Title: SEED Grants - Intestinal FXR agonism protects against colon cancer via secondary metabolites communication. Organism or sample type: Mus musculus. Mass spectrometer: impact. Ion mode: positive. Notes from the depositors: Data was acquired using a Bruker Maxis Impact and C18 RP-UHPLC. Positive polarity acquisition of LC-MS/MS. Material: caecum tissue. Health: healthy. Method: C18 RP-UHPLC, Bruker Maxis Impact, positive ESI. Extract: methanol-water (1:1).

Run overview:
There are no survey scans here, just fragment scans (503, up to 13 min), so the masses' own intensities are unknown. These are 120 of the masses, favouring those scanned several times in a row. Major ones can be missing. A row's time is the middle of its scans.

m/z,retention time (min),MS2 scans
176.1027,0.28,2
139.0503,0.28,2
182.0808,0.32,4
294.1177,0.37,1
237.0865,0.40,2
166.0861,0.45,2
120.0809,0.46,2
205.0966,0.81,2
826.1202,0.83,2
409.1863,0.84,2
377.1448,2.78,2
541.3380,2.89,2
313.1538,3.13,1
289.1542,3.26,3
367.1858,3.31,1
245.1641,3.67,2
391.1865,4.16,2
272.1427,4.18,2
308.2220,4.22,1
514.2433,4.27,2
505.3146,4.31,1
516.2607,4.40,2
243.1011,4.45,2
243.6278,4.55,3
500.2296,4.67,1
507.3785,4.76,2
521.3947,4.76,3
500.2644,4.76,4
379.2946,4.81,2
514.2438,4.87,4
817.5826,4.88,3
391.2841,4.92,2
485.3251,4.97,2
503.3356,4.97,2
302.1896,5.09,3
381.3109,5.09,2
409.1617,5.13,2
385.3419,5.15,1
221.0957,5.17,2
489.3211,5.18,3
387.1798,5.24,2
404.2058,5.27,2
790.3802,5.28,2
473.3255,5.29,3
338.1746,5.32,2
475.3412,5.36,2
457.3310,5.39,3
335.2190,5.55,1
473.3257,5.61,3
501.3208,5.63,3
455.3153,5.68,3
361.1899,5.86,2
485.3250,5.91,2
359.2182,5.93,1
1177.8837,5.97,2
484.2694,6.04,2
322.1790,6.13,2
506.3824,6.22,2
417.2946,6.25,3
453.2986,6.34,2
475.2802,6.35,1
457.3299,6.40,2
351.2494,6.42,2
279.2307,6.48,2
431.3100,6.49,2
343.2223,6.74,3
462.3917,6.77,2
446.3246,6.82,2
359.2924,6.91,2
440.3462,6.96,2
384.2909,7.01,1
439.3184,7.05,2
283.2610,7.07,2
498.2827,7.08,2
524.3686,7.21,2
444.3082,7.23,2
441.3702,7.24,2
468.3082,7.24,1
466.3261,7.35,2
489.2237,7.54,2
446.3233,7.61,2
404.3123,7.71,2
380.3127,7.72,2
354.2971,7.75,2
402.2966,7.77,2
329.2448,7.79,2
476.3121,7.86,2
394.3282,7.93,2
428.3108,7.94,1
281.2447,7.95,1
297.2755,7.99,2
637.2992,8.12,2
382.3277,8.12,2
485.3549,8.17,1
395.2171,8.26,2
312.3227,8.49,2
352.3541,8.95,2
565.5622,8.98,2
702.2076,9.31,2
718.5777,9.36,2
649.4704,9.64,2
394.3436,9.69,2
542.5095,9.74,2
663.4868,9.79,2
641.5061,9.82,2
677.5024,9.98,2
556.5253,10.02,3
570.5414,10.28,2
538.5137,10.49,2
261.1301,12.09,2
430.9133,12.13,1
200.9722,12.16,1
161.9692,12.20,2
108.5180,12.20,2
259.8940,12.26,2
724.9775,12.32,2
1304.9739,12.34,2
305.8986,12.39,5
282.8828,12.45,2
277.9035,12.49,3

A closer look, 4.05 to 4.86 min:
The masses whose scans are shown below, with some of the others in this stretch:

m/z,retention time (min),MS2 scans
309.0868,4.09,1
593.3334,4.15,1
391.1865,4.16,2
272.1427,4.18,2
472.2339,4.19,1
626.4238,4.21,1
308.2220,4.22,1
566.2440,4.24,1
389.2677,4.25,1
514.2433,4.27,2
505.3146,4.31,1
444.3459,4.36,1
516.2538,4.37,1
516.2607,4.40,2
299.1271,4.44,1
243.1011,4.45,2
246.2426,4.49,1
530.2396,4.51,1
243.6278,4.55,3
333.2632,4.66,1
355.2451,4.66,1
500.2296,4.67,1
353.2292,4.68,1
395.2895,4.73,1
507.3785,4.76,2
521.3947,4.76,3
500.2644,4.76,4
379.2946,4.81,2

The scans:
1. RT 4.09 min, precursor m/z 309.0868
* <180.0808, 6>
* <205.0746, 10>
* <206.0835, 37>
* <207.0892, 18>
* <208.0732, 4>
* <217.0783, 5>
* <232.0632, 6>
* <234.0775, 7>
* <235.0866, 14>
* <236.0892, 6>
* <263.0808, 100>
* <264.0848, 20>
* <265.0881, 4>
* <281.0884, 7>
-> [M+H]+ of C17H12N2O4, probably Flazin, O=C(O)c1cc2c([nH]c3ccccc32)c(-c2ccc(CO)o2)n1. Confidence 0.80.
Fragment ions:
  180.0808 C13H10N+
  205.0746 C14H9N2+
  235.0866 C15H11N2O+ loss of C2H2O3
  263.0808 C16H11N2O2+ loss of CH2O2
  281.0884 C16H13N2O3+ loss of CO
Structure candidates for C17H12N2O4 [M+H]+, most likely first:
  0.80 Flazin, O=C(O)c1cc2c([nH]c3ccccc32)c(-c2ccc(CO)o2)n1
  0.20 other

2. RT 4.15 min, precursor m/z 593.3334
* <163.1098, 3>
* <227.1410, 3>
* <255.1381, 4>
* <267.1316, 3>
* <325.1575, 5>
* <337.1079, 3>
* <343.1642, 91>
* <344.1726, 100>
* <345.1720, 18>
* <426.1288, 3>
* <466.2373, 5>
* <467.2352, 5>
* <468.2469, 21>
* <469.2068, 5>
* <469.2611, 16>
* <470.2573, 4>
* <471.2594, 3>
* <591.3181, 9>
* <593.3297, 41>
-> Likely formula C33H44N4O6 ([M+H]+, ion C33H45N4O6+). Confidence 0.85. Likely class: Tetrapyrroles and derivatives.
Fragment ions:
  255.1381 C17H19O2+
  325.1575 C24H21O+
  343.1642 C19H23N2O4+
  344.1726 C22H22N3O+
  467.2352 C30H31N2O3+
  468.2469 C26H34N3O5+
  469.2068 C24H29N4O6+
  593.3297 C33H45N4O6+ (precursor)
Structure candidates for C33H44N4O6 [M+H]+, most likely first:
  0.12 CCC1=C(C)C(=O)NC1CC1=NC(=Cc2[nH]c(CC3NC(=O)C(CC)C3C)c(C)c2CCC(=O)O)C(CCC(=O)O)=C1C (in silico)
  0.04 CCC=C(C)C(Cc1[nH]c(C=C2N=C(CC3NC(=O)C(C)=C3CC)C(C)=C2CCC(=O)O)c(CCC(=O)O)c1C)NC=O
  0.84 other

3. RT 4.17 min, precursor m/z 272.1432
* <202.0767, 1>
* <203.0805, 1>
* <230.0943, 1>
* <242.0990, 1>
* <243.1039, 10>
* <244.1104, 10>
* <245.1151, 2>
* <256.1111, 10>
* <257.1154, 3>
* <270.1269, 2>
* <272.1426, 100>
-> Likely formula C20H17N ([M+H]+, ion C20H18N+). Confidence 0.86.
Fragment ions:
  230.0943 C17H12N+ loss of C3H6
  244.1104 C18H14N+ loss of C2H4
  256.1111 C19H14N+ loss of CH4
  272.1426 C20H18N+ (precursor)
Structure candidates for C20H17N [M+H]+, most likely first:
  0.05 CCc1ccccc1-c1cccc2c1[nH]c1ccccc12 (in silico)
  0.03 9-(2-ethylphenyl)carbazole, CCc1ccccc1-n1c2ccccc2c2ccccc21
  0.03 CCc1cc(-c2ccccc2)cc2c1[nH]c1ccccc12 (in silico)
  0.89 other

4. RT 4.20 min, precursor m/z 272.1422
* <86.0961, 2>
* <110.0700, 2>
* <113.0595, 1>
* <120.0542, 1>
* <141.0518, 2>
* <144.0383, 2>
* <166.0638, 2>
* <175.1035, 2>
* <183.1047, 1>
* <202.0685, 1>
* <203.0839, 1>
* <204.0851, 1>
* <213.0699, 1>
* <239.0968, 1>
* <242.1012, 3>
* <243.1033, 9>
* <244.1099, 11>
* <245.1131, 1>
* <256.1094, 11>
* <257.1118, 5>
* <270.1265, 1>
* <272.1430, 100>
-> Likely formula C20H17N ([M+H]+, ion C20H18N+). A better scan would help confirm this. Confidence 0.80.
Fragment ions:
  166.0638 C12H8N+
  203.0839 C16H11+ loss of C4H7N
  213.0699 C17H9+ loss of C3H9N
  244.1099 C18H14N+ loss of C2H4
  256.1094 C19H14N+ loss of CH4
  272.1430 C20H18N+ (precursor)

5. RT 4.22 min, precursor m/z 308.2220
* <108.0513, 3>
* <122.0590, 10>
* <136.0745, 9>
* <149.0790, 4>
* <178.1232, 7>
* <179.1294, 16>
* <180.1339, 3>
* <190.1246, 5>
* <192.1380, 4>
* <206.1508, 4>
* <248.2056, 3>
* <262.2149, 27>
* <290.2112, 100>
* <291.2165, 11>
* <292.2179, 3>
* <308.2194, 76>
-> Likely formula C18H29NO3 ([M+H]+, ion C18H30NO3+). Confidence 0.96.
Fragment ions:
  122.0590 C7H8NO+
  136.0745 C8H10NO+
  178.1232 C11H16NO+
  192.1380 C12H18NO+
  262.2149 C17H28NO+ loss of CH2O2
  290.2112 C18H28NO2+ loss of H2O
  308.2194 C18H30NO3+ (precursor)

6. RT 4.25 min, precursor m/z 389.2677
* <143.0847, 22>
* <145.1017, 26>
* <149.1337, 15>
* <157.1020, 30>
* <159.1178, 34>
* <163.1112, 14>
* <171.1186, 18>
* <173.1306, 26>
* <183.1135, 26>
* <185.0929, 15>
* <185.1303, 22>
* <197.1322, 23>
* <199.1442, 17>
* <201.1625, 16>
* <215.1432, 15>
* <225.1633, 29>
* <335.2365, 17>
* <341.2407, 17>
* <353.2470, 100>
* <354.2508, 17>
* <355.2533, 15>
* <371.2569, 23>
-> The ion is C24H37O4+. Confidence 1.00. Likely class: Steroids and steroid derivatives.
Fragment ions:
  143.0847 C11H11+
  145.1017 C11H13+
  149.1337 C11H17+
  157.1020 C12H13+
  159.1178 C12H15+
  163.1112 C11H15O+
  173.1306 C13H17+
  185.1303 C14H17+
  197.1322 C15H17+
  201.1625 C15H21+
  215.1432 C15H19O+
  225.1633 C17H21+
  335.2365 C24H31O+ loss of 3 H2O
  353.2470 C24H33O2+ loss of 2 H2O
  371.2569 C24H35O3+ loss of H2O

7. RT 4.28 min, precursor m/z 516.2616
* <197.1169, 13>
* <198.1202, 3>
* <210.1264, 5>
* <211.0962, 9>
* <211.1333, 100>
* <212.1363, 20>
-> Tentative composition C28H38NO8+. A better scan would help confirm this. Confidence 0.61.
Fragment ions:
  197.1169 C11H17O3+
  210.1264 C15H16N+
  211.0962 C11H15O4+
  211.1333 C12H19O3+

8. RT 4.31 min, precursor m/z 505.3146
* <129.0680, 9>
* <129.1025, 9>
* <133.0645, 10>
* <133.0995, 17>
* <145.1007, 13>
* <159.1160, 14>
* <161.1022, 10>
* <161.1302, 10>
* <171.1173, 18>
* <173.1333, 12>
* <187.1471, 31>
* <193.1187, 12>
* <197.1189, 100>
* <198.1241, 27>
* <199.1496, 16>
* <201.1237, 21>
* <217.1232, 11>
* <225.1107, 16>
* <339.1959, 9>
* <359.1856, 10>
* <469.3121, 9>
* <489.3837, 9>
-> Tentative composition C29H45O7+. A better scan would help confirm this. Confidence 0.74.
Fragment ions:
  129.0680 C10H9+
  133.0645 C9H9O+
  133.0995 C10H13+
  145.1007 C11H13+
  159.1160 C12H15+
  171.1173 C13H15+
  173.1333 C13H17+
  187.1471 C14H19+
  197.1189 C11H17O3+
  199.1496 C15H19+
  217.1232 C14H17O2+
  225.1107 C12H17O4+
  359.1856 C21H27O5+

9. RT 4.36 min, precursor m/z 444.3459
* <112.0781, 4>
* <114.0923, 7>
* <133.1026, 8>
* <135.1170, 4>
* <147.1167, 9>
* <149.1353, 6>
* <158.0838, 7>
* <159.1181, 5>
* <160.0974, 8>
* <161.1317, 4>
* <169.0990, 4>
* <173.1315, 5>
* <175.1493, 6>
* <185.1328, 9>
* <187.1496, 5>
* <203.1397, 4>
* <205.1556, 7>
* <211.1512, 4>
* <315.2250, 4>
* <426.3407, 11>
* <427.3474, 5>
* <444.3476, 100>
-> Tentative composition C28H46NO3+. Confidence 0.54.
Fragment ions:
  114.0923 C6H12NO+
  133.1026 C10H13+
  135.1170 C10H15+
  147.1167 C11H15+
  159.1181 C12H15+
  160.0974 C7H14NO3+
  161.1317 C12H17+
  169.0990 C13H13+
  173.1315 C13H17+
  175.1493 C13H19+
  185.1328 C14H17+
  187.1496 C14H19+
  444.3476 C28H46NO3+ (precursor)

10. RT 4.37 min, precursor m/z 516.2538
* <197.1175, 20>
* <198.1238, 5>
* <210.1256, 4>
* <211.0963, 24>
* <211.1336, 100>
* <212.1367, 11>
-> Tentative composition C28H38NO8+. A better scan would help confirm this. Confidence 0.62.
Fragment ions:
  197.1175 C11H17O3+
  210.1256 C15H16N+
  211.0963 C11H15O4+
  211.1336 C12H19O3+

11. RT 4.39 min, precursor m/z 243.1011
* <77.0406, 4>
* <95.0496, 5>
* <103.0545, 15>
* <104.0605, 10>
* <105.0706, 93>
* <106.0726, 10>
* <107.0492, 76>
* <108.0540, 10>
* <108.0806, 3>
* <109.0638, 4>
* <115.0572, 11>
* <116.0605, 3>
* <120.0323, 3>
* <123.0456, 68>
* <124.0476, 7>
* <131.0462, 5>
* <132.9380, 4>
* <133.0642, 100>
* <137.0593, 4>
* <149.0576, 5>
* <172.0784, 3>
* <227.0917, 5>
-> Tentative: Equol (C15H14O3, [M+H]+), c1cc(C2COc3cc(O)ccc3C2)ccc1O, or a close isomer.
Fragment ions:
  95.0496 C6H7O+
  103.0545 C8H7+
  105.0706 C8H9+
  107.0492 C7H7O+
  133.0642 C9H9O+
  149.0576 C9H9O2+ loss of C6H6O

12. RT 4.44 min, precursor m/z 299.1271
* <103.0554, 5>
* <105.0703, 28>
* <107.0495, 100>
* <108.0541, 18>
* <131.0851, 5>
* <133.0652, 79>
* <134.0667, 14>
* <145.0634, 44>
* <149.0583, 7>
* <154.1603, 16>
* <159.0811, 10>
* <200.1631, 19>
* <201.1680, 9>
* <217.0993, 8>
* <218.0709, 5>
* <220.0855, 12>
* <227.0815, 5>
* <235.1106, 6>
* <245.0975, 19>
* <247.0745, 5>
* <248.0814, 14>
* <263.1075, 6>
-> C18H18O4, [M+H]+: Enterolactone or an isomer (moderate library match). O=C1OCC(Cc2cccc(O)c2)C1Cc1cccc(O)c1.
Fragment ions:
  105.0703 C8H9+
  107.0495 C7H7O+
  133.0652 C9H9O+
  145.0634 C10H9O+
  149.0583 C9H9O2+
  159.0811 C11H11O+
  217.0993 C17H13+
  235.1106 C17H15O+ loss of CH2O2 + H2O
  245.0975 C18H13O+ loss of 3 H2O
  263.1075 C18H15O2+ loss of 2 H2O

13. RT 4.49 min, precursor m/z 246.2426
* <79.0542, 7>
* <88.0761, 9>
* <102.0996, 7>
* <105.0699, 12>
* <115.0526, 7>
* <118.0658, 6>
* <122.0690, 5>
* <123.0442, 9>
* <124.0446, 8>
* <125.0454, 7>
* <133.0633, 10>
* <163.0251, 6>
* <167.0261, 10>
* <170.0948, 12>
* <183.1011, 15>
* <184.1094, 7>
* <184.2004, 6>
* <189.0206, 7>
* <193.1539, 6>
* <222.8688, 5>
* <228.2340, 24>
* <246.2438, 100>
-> Tentative composition C14H32NO2+. A better scan would help confirm this.

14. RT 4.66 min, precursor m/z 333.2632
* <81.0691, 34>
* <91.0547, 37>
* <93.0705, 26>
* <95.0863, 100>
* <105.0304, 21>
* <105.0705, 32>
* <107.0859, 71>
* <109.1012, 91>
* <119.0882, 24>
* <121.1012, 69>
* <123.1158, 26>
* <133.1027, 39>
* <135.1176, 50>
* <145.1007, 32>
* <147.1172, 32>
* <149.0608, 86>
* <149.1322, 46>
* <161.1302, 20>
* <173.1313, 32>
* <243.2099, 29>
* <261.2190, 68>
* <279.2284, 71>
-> The ion is C18H37O5+. Confidence 0.95. Likely class: Fatty Acyls. A better scan would help confirm this.
Fragment ions:
  81.0691 C6H9+
  91.0547 C7H7+
  93.0705 C7H9+
  95.0863 C7H11+
  105.0705 C8H9+
  107.0859 C8H11+
  109.1012 C8H13+
  121.1012 C9H13+
  123.1158 C9H15+
  135.1176 C10H15+
  145.1007 C11H13+
  147.1172 C11H15+
  149.1322 C11H17+
  173.1313 C13H17+
  243.2099 C18H27+
  261.2190 C18H29O+
  279.2284 C18H31O2+ loss of 3 H2O

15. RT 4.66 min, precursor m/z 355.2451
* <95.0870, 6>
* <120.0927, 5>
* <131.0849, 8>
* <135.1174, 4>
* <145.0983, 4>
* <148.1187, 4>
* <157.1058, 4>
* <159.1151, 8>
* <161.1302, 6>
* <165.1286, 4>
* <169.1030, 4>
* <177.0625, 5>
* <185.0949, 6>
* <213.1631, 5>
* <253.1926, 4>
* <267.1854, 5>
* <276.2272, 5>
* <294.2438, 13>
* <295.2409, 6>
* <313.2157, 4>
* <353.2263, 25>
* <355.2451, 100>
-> The ion is C20H35O5+. A better scan would help confirm this.

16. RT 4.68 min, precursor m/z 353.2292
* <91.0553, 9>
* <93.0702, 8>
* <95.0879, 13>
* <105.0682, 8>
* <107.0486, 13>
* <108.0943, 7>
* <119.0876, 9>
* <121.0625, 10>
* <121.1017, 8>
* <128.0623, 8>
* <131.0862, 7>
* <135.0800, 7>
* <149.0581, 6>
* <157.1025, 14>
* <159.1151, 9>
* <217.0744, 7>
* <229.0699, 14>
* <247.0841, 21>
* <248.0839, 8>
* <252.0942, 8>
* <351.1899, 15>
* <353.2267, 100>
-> By mass alone: 121.1017 C9H13+, 93.0702 C7H9+. No formula scored well. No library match.

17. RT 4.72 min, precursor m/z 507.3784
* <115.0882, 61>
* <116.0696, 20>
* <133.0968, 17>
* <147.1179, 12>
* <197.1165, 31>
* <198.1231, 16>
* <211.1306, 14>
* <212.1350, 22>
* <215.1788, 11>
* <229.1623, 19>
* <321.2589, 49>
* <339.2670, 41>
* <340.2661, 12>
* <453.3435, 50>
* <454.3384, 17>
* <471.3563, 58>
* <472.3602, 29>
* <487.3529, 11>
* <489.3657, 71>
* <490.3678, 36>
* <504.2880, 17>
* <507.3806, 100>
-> Likely formula C29H50N2O5 ([M+H]+, ion C29H51N2O5+). Confidence 0.92. Likely class: Steroids and steroid derivatives.
Fragment ions:
  116.0696 C5H10NO2+
  133.0968 C5H13N2O2+
  147.1179 C11H15+
  197.1165 C11H17O3+
  215.1788 C16H23+
  339.2670 C19H35N2O3+
  471.3563 C29H47N2O3+ loss of 2 H2O
  489.3657 C29H49N2O4+ loss of H2O
  507.3806 C29H51N2O5+ (precursor)
Structure candidates for C29H50N2O5 [M+H]+, most likely first:
  0.05 CC(CCC(=O)NC(CCCN)C(=O)O)C1CCC2C3C(O)CC4CCCCC4(C)C3CC(O)C12C (in silico)
  0.05 Ornithine-DCA, CC(CCC(=O)NC(CCCN)C(=O)O)C1CCC2C3CCC4CC(O)CCC4(C)C3CC(O)C12C (in silico)
  0.03 CC(CCC(=O)NCCCC(N)C(=O)O)C1CCC2C3CCC4CC(O)CCC4(C)C3CC(O)C12C (in silico)
  0.87 other

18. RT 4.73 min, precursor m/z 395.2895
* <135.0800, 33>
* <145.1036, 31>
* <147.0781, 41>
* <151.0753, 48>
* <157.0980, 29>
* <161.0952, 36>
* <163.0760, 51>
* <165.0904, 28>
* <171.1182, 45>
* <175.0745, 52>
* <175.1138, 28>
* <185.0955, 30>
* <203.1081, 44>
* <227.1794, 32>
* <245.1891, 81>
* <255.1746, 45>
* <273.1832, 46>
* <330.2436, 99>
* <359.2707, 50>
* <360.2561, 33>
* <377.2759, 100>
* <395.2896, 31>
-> Tentative composition C27H39O2+. This spectrum alone may not be enough to confirm it. Confidence 0.57.
Fragment ions:
  135.0800 C9H11O+
  151.0753 C9H11O2+
  161.0952 C11H13O+
  163.0760 C10H11O2+
  165.0904 C10H13O2+
  171.1182 C13H15+
  175.0745 C11H11O2+
  185.0955 C13H13O+
  203.1081 C13H15O2+
  227.1794 C17H23+
  245.1891 C17H25O+
  255.1746 C18H23O+
  273.1832 C18H25O2+
  359.2707 C27H35+ loss of 2 H2O
  395.2896 C27H39O2+ (precursor)

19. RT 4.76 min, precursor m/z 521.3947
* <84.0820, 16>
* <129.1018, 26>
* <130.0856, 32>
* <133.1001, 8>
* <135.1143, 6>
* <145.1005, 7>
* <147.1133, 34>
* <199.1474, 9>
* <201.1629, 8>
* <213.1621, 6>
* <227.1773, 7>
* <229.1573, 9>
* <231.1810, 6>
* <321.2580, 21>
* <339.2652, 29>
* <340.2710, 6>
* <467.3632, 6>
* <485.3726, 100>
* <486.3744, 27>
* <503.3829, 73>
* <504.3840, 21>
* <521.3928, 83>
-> C30H52N2O5, seen as [M+H]+. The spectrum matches Lys-DCA, CC(CCC(=O)NC(CCCCN)C(=O)O)C1CCC2C3CCC4CC(O)CCC4(C)C3CC(O)C12C (MSI level 2). The isomer Lys-HDCA (CC(CCC(=O)NC(CCCCN)C(=O)O)C1CCC2C3CC(O)C4CC(O)CCC4(C)C3CCC12C) fits about as well.
Fragment ions:
  84.0820 C5H10N+
  129.1018 C6H13N2O+
  130.0856 C6H12NO2+
  133.1001 C10H13+
  147.1133 C6H15N2O2+
  199.1474 C15H19+
  201.1629 C15H21+
  213.1621 C16H21+
  229.1573 C16H21O+
  467.3632 C30H47N2O2+ loss of 3 H2O
  485.3726 C30H49N2O3+ loss of 2 H2O
  503.3829 C30H51N2O4+ loss of H2O
  521.3928 C30H53N2O5+ (precursor)

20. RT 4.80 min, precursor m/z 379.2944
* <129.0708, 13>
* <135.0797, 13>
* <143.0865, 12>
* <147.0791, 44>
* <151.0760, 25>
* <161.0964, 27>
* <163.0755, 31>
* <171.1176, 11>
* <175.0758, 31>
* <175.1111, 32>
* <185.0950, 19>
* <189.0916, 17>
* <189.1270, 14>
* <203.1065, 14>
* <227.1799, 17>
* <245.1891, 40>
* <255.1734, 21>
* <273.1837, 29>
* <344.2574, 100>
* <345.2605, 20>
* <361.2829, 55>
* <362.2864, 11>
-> Tentative composition C22H39N2O3+. Confidence 0.54.
Fragment ions:
  129.0708 C10H9+
  135.0797 C9H11O+
  143.0865 C11H11+
  147.0791 C10H11O+
  151.0760 C9H11O2+
  161.0964 C11H13O+
  163.0755 C10H11O2+
  171.1176 C13H15+
  175.0758 C11H11O2+
  175.1111 C12H15O+
  185.0950 C13H13O+
  189.0916 C12H13O2+
  189.1270 C13H17O+
  203.1065 C13H15O2+
  245.1891 C17H25O+
  344.2574 C22H34NO2+ loss of H2O + NH3
  361.2829 C22H37N2O2+ loss of H2O

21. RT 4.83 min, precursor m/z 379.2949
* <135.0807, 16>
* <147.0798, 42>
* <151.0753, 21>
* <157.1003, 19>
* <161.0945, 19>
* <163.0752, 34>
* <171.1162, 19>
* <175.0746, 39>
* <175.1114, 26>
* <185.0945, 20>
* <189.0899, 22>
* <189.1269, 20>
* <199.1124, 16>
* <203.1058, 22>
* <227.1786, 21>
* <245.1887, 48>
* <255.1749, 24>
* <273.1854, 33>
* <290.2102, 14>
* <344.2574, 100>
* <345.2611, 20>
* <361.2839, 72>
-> Tentative composition C22H39N2O3+. A better scan would help confirm this. Confidence 0.77.
Fragment ions:
  135.0807 C9H11O+
  147.0798 C10H11O+
  151.0753 C9H11O2+
  157.1003 C12H13+
  161.0945 C11H13O+
  163.0752 C10H11O2+
  171.1162 C13H15+
  175.0746 C11H11O2+
  175.1114 C12H15O+
  185.0945 C13H13O+
  189.0899 C12H13O2+
  189.1269 C13H17O+
  199.1124 C14H15O+
  203.1058 C13H15O2+
  245.1887 C17H25O+
  290.2102 C18H28NO2+ loss of C4H11NO
  344.2574 C22H34NO2+ loss of H2O + NH3
  361.2839 C22H37N2O2+ loss of H2O

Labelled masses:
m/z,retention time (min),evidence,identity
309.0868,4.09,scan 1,"likely Flazin, C17H12N2O4 [M+H]+"
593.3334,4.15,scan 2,probably C33H44N4O6 [M+H]+
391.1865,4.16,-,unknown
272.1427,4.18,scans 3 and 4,probably C20H17N [M+H]+
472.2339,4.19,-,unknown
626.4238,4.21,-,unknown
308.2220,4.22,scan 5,probably C18H29NO3 [M+H]+
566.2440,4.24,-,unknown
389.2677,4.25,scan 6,C24H37O4+
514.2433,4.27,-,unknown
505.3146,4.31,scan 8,tentatively C29H45O7+
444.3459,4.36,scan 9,tentatively C28H46NO3+
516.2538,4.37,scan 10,tentatively C28H38NO8+
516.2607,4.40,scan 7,tentatively C28H38NO8+
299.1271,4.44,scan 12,"tentatively Enterolactone or an isomer, C18H18O4 [M+H]+"
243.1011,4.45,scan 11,"tentatively Equol or an isomer, C15H14O3 [M+H]+"
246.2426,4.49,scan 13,tentatively C14H32NO2+
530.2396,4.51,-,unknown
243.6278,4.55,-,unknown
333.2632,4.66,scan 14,probably C18H37O5+
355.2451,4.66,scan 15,probably C20H35O5+
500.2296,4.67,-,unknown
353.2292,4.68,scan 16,unknown
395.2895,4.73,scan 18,tentatively C27H39O2+
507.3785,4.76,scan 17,probably C29H50N2O5 [M+H]+
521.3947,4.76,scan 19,"putatively Lys-DCA or an isomer, C30H52N2O5 [M+H]+"
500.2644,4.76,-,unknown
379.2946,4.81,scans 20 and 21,tentatively C22H39N2O3+